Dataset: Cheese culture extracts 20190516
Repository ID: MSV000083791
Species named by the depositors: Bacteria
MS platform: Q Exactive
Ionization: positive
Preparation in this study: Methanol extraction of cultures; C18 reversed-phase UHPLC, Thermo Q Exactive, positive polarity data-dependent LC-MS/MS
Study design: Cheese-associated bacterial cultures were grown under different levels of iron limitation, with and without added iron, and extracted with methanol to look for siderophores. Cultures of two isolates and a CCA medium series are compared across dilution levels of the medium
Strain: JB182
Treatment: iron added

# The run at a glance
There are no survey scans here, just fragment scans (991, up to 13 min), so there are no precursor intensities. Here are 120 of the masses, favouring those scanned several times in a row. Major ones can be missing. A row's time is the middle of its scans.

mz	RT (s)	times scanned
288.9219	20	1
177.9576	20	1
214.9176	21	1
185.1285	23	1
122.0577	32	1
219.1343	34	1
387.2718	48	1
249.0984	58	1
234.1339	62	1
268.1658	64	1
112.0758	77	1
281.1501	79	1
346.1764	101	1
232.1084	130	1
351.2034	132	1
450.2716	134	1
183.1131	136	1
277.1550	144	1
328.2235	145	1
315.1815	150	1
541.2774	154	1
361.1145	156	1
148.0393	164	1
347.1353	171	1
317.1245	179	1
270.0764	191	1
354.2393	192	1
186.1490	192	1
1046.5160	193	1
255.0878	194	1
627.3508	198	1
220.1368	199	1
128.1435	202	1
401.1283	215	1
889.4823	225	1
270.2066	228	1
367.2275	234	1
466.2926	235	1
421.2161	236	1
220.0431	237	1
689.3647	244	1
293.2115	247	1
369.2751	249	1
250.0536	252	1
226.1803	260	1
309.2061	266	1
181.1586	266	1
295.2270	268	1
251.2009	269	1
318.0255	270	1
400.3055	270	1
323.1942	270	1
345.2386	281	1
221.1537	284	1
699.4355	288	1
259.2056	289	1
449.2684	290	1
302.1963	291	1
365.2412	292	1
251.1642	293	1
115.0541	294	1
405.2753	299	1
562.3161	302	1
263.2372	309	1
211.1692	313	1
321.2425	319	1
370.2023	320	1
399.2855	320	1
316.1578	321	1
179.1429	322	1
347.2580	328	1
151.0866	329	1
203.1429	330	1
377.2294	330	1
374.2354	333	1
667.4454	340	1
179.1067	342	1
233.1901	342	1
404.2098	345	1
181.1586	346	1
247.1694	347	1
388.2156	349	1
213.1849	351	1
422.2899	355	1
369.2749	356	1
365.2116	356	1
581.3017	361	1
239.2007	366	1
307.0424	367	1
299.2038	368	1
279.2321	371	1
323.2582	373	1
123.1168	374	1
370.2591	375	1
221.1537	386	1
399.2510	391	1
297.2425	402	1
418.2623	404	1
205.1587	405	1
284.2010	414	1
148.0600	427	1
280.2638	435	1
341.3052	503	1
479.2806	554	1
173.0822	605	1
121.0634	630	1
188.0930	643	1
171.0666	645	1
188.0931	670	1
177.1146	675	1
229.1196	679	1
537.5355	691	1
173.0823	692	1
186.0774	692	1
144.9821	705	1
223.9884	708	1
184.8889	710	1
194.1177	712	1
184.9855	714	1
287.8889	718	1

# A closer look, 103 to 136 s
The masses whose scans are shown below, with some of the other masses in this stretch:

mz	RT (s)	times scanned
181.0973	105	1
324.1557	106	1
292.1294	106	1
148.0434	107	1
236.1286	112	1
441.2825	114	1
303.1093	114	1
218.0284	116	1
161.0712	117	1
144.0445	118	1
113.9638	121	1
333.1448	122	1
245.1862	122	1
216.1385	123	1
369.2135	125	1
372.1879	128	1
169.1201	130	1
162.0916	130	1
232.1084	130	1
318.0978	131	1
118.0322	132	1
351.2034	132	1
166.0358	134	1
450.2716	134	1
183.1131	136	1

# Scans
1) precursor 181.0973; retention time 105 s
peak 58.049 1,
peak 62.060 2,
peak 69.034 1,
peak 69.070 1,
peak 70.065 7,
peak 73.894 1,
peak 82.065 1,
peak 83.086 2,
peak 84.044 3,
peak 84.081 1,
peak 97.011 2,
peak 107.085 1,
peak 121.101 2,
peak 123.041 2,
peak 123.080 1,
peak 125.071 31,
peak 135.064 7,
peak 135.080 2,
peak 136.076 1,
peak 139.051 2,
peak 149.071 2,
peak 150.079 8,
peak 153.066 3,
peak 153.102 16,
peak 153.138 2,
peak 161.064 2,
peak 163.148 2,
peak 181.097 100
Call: The ion is C9H13N2O2+. May be an in-source fragment. (p = 0.95).
Peak formulas, by exact mass:
- 181.097: C9H13N2O2+ precursor
- 153.102: C8H13N2O+ (loss of CO)
- 153.066: C7H9N2O2+ (loss of C2H4)
- 150.079: C8H10N2O+•
- 149.071: C8H9N2O+ (loss of CH4O)
- 139.051: C6H7N2O2+ (loss of C3H6)
- 136.076: C8H10NO+ (loss of CH3NO)
- 125.071: C6H9N2O+ (loss of C3H4O)
- 123.080: C8H11O+ (loss of CH2N2O)
- 107.085: C8H11+ (loss of CH2N2O2)
- 84.081: C5H10N+ (loss of C4H3NO2)
- 84.044: C4H6NO+ (loss of C5H7NO)
- 83.086: C6H11+ (loss of C3H2N2O2)
- 82.065: C5H8N+ (loss of C4H5NO2)
- 70.065: C4H8N+
- 69.070: C5H9+
- 69.034: C4H5O+
- 62.060: C2H8NO+

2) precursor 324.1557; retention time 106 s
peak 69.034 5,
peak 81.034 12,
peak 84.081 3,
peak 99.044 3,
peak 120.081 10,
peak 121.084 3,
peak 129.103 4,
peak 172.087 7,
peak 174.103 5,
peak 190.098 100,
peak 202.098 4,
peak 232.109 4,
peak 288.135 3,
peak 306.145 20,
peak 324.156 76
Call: Ion C15H22N3O5+, likely [M+H]+ of C15H21N3O5; structure open. (p = 0.91).
Peak formulas, by exact mass:
- 324.156: C15H22N3O5+ precursor
- 306.145: C15H20N3O4+ (loss of H2O)
- 202.098: C11H12N3O+
- 190.098: C10H12N3O+
- 174.103: C10H12N3+
- 172.087: C10H10N3+
- 120.081: C8H10N+
- 81.034: C5H5O+
- 69.034: C4H5O+

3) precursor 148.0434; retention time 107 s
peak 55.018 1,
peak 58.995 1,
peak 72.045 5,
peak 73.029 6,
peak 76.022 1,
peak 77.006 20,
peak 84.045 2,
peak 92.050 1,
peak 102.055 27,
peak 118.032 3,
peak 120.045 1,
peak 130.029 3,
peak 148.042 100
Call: Neutral losses: CH2O to 118.032. By mass alone: 102.055 C4H8NO2+, 84.045 C4H6NO+, 73.029 C3H5O2+, 72.045 C3H6NO+. No formula scored well. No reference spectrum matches.

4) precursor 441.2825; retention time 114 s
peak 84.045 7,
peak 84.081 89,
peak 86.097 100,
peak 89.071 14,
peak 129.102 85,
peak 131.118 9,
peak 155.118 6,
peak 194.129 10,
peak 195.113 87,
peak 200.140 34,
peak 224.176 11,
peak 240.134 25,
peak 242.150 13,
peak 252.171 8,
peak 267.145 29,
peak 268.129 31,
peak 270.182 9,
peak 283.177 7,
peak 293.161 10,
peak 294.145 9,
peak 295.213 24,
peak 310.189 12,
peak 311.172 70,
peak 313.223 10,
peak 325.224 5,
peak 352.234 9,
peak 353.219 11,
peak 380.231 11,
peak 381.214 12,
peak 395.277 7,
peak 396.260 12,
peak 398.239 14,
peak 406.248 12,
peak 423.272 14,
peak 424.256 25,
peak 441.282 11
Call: Best ion formula, uncertain: C20H37N6O5+. (p = 0.54).
Peak formulas, by exact mass:
- 441.282: C20H37N6O5+ precursor
- 424.256: C20H34N5O5+ (loss of NH3)
- 423.272: C20H35N6O4+ (loss of H2O)
- 398.239: C18H32N5O5+ (loss of C2H5N)
- 396.260: C19H34N5O4+ (loss of CH3NO)
- 395.277: C19H35N6O3+ (loss of CH2O2)
- 381.214: C18H29N4O5+ (loss of C2H8N2)
- 353.219: C17H29N4O4+ (loss of C3H8N2O)
- 352.234: C17H30N5O3+ (loss of C3H7NO2)
- 325.224: C16H29N4O3+
- 313.223: C15H29N4O3+
- 311.172: C14H23N4O4+
- 310.189: C14H24N5O3+
- 295.213: C15H27N4O2+
- 294.145: C14H20N3O4+
- 293.161: C14H21N4O3+
- 283.177: C13H23N4O3+
- 270.182: C13H24N3O3+
- 268.129: C12H18N3O4+
- 267.145: C12H19N4O3+
- 252.171: C13H22N3O2+
- 242.150: C11H20N3O3+
- 240.134: C11H18N3O3+
- 224.176: C12H22N3O+
- 200.140: C9H18N3O2+
- 195.113: C10H15N2O2+
- 194.129: C10H16N3O+
- 155.118: C8H15N2O+
- 131.118: C6H15N2O+
- 129.102: C6H13N2O+
- 89.071: C3H9N2O+
- 86.097: C5H12N+
- 84.081: C5H10N+
- 84.045: C4H6NO+

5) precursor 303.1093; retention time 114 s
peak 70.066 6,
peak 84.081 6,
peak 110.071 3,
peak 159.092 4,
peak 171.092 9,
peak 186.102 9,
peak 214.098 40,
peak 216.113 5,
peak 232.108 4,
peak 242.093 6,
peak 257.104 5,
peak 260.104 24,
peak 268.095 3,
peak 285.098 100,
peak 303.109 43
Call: [M+H]+ of C14H14N4O4; best candidate, uncertain: Cc1cc2nc3c(=O)[nH]c(=O)nc-3n(CC(O)O)c2cc1C. (p = 0.58). Class: Pteridines and derivatives.
Possible structures for C14H14N4O4 [M+H]+ (probability):
- Cc1cc2nc3c(=O)[nH]c(=O)nc-3n(CC(O)O)c2cc1C: 0.58
- something else: 0.42
Peak formulas, by exact mass:
- 303.109: C14H15N4O4+ precursor
- 285.098: C14H13N4O3+ (loss of H2O)
- 260.104: C13H14N3O3+ (loss of HNCO)
- 257.104: C13H13N4O2+ (loss of CH2O2)
- 242.093: C13H12N3O2+ (loss of CH3NO2)
- 216.113: C12H14N3O+ (loss of C2HNO3)
- 214.098: C12H12N3O+ (loss of C2H3NO3)
- 186.102: C11H12N3+
- 171.092: C11H11N2+
- 84.081: C5H10N+
- 70.066: C4H8N+

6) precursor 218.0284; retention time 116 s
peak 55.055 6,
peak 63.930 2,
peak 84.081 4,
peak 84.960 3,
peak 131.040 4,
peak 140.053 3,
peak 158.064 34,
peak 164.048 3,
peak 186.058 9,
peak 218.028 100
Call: No formula scored well. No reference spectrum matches.

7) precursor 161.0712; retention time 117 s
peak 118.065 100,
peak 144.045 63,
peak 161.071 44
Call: Ion C9H9N2O+, likely [M+H]+ of C9H8N2O; structure open. (p = 1.00).
Possible structures for C9H8N2O [M+H]+ (probability):
- 1H-indole-3-carboxamide, NC(=O)c1c[nH]c2ccccc12: 0.19
- something else: 0.81
Peak formulas, by exact mass:
- 161.071: C9H9N2O+ precursor
- 144.045: C9H6NO+ (loss of NH3)
- 118.065: C8H8N+ (loss of HNCO)

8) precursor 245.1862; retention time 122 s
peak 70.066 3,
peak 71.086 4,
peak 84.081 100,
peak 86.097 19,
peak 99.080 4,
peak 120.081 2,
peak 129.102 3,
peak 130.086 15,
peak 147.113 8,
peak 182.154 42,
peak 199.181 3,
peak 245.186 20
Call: Ion C12H25N2O3+, likely [M+H]+ of C12H24N2O3; structure open. (p = 0.98). Class: Carboxylic acids and derivatives.
Possible structures for C12H24N2O3 [M+H]+ (probability):
- 2-amino-6-(hexanoylamino)hexanoic acid, CCCCCC(=O)NCCCCC(N)C(=O)O: 0.19
- 6-amino-2-(hexanoylamino)hexanoic acid, CCCCCC(=O)NC(CCCCN)C(=O)O: 0.14
- something else: 0.67
Peak formulas, by exact mass:
- 245.186: C12H25N2O3+ precursor
- 182.154: C11H20NO+ (loss of CH5NO2)
- 147.113: C6H15N2O2+ (loss of C6H10O)
- 130.086: C6H12NO2+
- 86.097: C5H12N+
- 84.081: C5H10N+
- 71.086: C5H11+

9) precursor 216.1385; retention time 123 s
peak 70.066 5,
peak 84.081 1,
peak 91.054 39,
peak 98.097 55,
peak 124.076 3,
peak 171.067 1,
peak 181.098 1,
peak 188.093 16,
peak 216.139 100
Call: The ion is C14H18NO+. (p = 0.97).
Peak formulas, by exact mass:
- 216.139: C14H18NO+ precursor
- 124.076: C7H10NO+ (loss of C7H8)
- 98.097: C6H12N+
- 91.054: C7H7+
- 70.066: C4H8N+

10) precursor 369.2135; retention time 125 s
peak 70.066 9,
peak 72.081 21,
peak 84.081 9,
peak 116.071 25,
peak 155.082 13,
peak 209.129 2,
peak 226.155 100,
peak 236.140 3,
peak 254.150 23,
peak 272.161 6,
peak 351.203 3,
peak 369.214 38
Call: Best ion formula, uncertain: C17H29N4O5+. (p = 0.69).
Peak formulas, by exact mass:
- 369.214: C17H29N4O5+ precursor
- 272.161: C12H22N3O4+ (loss of C5H7NO)
- 254.150: C12H20N3O3+
- 226.155: C11H20N3O2+
- 155.082: C7H11N2O2+
- 116.071: C5H10NO2+
- 84.081: C5H10N+
- 72.081: C4H10N+
- 70.066: C4H8N+

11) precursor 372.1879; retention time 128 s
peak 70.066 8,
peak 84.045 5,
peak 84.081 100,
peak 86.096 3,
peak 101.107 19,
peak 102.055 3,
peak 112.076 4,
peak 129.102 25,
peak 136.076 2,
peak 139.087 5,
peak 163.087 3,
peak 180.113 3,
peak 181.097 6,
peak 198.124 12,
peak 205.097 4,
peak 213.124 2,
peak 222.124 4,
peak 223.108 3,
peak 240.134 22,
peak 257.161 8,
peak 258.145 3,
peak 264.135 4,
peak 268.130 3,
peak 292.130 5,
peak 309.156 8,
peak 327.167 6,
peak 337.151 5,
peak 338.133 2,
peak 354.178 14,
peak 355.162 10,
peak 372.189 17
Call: The ion is C15H26N5O6+. (p = 0.98).
Peak formulas, by exact mass:
- 372.189: C15H26N5O6+ precursor
- 355.162: C15H23N4O6+ (loss of NH3)
- 354.178: C15H24N5O5+ (loss of H2O)
- 337.151: C15H21N4O5+ (loss of H2O + NH3)
- 327.167: C14H23N4O5+ (loss of CH3NO)
- 309.156: C14H21N4O4+ (loss of CH5NO2)
- 292.130: C14H18N3O4+
- 257.161: C11H21N4O3+
- 240.134: C11H18N3O3+
- 222.124: C11H16N3O2+
- 198.124: C9H16N3O2+
- 181.097: C9H13N2O2+
- 139.087: C7H11N2O+
- 129.102: C6H13N2O+
- 112.076: C6H10NO+
- 101.107: C5H13N2+
- 84.081: C5H10N+
- 84.045: C4H6NO+
- 70.066: C4H8N+

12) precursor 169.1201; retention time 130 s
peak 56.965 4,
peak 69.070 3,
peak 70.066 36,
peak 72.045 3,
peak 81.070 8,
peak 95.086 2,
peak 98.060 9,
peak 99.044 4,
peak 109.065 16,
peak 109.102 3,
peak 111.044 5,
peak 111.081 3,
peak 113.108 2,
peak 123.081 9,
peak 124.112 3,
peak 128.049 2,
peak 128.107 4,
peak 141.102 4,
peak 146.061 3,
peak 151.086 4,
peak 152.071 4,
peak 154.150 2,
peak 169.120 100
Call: By mass alone: 141.102 C7H13N2O+, 128.107 C7H14NO+, 124.112 C8H14N+, 123.081 C8H11O+, 113.108 C6H13N2+, 111.081 C7H11O+, 109.065 C7H9O+, 98.060 C5H8NO+, 95.086 C7H11+. No formula scored well. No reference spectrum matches.

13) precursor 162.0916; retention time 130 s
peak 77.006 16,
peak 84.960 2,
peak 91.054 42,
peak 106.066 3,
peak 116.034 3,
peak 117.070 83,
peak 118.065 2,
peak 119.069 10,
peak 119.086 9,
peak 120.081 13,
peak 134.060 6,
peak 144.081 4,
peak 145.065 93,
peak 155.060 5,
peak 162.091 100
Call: Ion C10H12NO+, likely [M+H]+ of C10H11NO; structure open. (p = 0.91).
Possible structures for C10H11NO [M+H]+ (probability):
- 4-phenylpyrrolidin-2-one, O=C1CC(c2ccccc2)CN1: 0.05
- 4-phenylbut-3-enamide, NC(=O)CC=Cc1ccccc1: 0.04
- 5-phenylpyrrolidin-2-one, O=C1CCC(c2ccccc2)N1: 0.03
- 3-(2-methylphenyl)prop-2-enamide, Cc1ccccc1C=CC(N)=O: 0.03
- something else: 0.85
Peak formulas, by exact mass:
- 162.091: C10H12NO+ precursor
- 145.065: C10H9O+ (loss of NH3)
- 134.060: C8H8NO+ (loss of C2H4)
- 120.081: C8H10N+ (loss of C2H2O)
- 119.086: C9H11+ (loss of HNCO)
- 117.070: C9H9+ (loss of CH3NO)
- 91.054: C7H7+ (loss of C3H5NO)

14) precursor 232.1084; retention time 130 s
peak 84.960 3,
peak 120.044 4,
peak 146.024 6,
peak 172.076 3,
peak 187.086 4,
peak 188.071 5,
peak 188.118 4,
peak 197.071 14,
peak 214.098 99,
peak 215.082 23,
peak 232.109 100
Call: The ion is C12H14N3O2+. (p = 0.99).
Peak formulas, by exact mass:
- 232.109: C12H14N3O2+ precursor
- 215.082: C12H11N2O2+ (loss of NH3)
- 214.098: C12H12N3O+ (loss of H2O)
- 197.071: C12H9N2O+ (loss of H2O + NH3)
- 188.118: C11H14N3+ (loss of CO2)
- 188.071: C11H10NO2+ (loss of CH4N2)

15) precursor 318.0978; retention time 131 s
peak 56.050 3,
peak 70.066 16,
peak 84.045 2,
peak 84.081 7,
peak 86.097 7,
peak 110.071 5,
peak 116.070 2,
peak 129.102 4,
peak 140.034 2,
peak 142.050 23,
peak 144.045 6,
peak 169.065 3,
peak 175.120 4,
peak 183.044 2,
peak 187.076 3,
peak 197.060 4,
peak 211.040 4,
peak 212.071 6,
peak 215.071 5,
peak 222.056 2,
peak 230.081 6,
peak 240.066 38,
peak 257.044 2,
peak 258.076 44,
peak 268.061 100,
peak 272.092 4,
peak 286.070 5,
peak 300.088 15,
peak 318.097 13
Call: Ion C16H16NO6+, likely [M+H]+ of C16H15NO6; structure open. (p = 0.72).
Possible structures for C16H15NO6 [M+H]+ (probability):
- C=CC=C1C=CC(=O)C(O)C12C(=O)N(OC)C1=C(O)C(=O)CC12: 0.21
- something else: 0.79
Peak formulas, by exact mass:
- 318.097: C16H16NO6+ precursor
- 300.088: C16H14NO5+ (loss of H2O)
- 268.061: C15H10NO4+
- 258.076: C14H12NO4+ (loss of C2H4O2)
- 240.066: C14H10NO3+ (loss of C2H6O3)
- 230.081: C13H12NO3+ (loss of C3H4O3)
- 215.071: C13H11O3+
- 212.071: C13H10NO2+
- 211.040: C13H7O3+
- 197.060: C13H9O2+
- 144.045: C9H6NO+
- 142.050: C6H8NO3+
- 84.081: C5H10N+
- 70.066: C4H8N+

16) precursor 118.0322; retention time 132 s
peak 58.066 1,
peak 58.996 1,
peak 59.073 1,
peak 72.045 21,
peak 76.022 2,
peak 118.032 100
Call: The ion is C4H8NOS+. (p = 0.97).
Possible structures (probability):
- Cysteine methyl ester, COC(=O)C(N)CS as [M+H-H2O]+: 0.05
- N-(2-sulfanylideneethyl)acetamide, CC(=O)NCC=S as [M+H]+: 0.04
- N-(2-hydroxyethylsulfanyl)acetamide, CC(=O)NSCCO as [M+H-H2O]+: 0.03
- something else: 0.88
Peak formulas, by exact mass:
- 118.032: C4H8NOS+ precursor
- 76.022: C2H6NS+ (loss of C2H2O)
- 72.045: C3H6NO+ (loss of CH2S)
- 58.996: C2H3S+ (loss of C2H5NO)
- 58.066: C3H8N+ (loss of COS)

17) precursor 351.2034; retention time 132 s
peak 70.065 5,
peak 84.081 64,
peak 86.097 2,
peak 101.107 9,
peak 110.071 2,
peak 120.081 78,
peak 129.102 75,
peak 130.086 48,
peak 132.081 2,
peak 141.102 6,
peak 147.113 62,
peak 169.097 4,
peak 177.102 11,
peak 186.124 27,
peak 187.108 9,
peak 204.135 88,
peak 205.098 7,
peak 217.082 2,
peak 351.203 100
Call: Ion C17H27N4O4+, likely [M+H]+ of C17H26N4O4; structure open. (p = 1.00). Class: Polypeptides.
Possible structures for C17H26N4O4 [M+H]+ (probability):
- phenylalanylglycyllysine, NCCCCC(NC(=O)CNC(=O)C(N)Cc1ccccc1)C(=O)O: 0.58
- something else: 0.42
Peak formulas, by exact mass:
- 351.203: C17H27N4O4+ precursor
- 205.098: C11H13N2O2+
- 204.135: C8H18N3O3+
- 187.108: C8H15N2O3+
- 186.124: C8H16N3O2+
- 177.102: C10H13N2O+
- 169.097: C8H13N2O2+
- 147.113: C6H15N2O2+
- 141.102: C7H13N2O+
- 130.086: C6H12NO2+
- 129.102: C6H13N2O+
- 120.081: C8H10N+
- 101.107: C5H13N2+
- 84.081: C5H10N+
- 70.065: C4H8N+

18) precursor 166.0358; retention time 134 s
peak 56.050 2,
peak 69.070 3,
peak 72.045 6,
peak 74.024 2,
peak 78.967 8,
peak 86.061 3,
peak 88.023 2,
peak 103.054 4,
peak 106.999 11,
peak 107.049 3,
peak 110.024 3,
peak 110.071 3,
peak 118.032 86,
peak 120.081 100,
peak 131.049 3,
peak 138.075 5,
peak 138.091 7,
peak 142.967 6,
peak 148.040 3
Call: Neutral losses: CH4S to 118.032. No formula scored well. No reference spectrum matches.

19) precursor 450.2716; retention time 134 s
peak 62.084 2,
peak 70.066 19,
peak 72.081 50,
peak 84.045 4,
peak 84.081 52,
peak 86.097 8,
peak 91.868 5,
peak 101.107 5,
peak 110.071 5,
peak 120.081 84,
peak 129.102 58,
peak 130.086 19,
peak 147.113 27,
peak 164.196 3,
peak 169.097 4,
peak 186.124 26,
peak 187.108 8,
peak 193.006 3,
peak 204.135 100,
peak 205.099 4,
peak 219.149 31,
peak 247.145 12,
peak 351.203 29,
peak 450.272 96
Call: Ion C22H36N5O5+, likely [M+H]+ of C22H35N5O5; structure open. (p = 0.98). Class: Polypeptides.
Possible structures for C22H35N5O5 [M+H]+ (probability):
- CC(C)C(N)C(=O)NC(Cc1ccccc1)C(=O)NCC(=O)NC(CCCCN)C(=O)O (in silico): 0.22
- something else: 0.78
Peak formulas, by exact mass:
- 450.272: C22H36N5O5+ precursor
- 351.203: C17H27N4O4+ (loss of C5H9NO)
- 247.145: C14H19N2O2+
- 219.149: C13H19N2O+
- 204.135: C8H18N3O3+
- 187.108: C8H15N2O3+
- 186.124: C8H16N3O2+
- 147.113: C6H15N2O2+
- 130.086: C6H12NO2+
- 129.102: C6H13N2O+
- 120.081: C8H10N+
- 110.071: C5H8N3+
- 101.107: C5H13N2+
- 86.097: C5H12N+
- 84.081: C5H10N+
- 84.045: C4H6NO+
- 72.081: C4H10N+
- 70.066: C4H8N+

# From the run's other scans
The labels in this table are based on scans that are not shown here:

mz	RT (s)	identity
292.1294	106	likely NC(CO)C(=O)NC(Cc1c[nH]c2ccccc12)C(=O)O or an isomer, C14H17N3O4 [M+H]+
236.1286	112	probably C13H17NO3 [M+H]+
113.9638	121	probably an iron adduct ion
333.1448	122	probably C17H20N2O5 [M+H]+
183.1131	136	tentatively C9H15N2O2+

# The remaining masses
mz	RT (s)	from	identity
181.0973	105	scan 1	C9H13N2O2+
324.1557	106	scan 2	probably C15H21N3O5 [M+H]+
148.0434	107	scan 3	unassigned
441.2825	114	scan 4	tentatively C20H37N6O5+
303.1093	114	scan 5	tentatively Cc1cc2nc3c(=O)[nH]c(=O)nc-3n(CC(O)O)c2cc1C, C14H14N4O4 [M+H]+
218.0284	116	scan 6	unassigned
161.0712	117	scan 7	probably C9H8N2O [M+H]+
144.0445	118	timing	probably [M+H-NH3]+ of the molecule that gives 161.0712 (C9H8N2O)
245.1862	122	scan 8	probably C12H24N2O3 [M+H]+
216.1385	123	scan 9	C14H18NO+
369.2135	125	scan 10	tentatively C17H29N4O5+
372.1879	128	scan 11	C15H26N5O6+
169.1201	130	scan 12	unassigned
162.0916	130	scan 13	probably C10H11NO [M+H]+
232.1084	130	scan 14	C12H14N3O2+
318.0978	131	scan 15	probably C16H15NO6 [M+H]+
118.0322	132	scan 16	C4H8NOS+
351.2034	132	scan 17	probably C17H26N4O4 [M+H]+
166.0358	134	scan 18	unassigned
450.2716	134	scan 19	probably C22H35N5O5 [M+H]+

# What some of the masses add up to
- At 117 s, 2 masses probably come from one molecule, C9H8N2O: 161.0712 [M+H]+ and 144.0445 [M+H-NH3]+.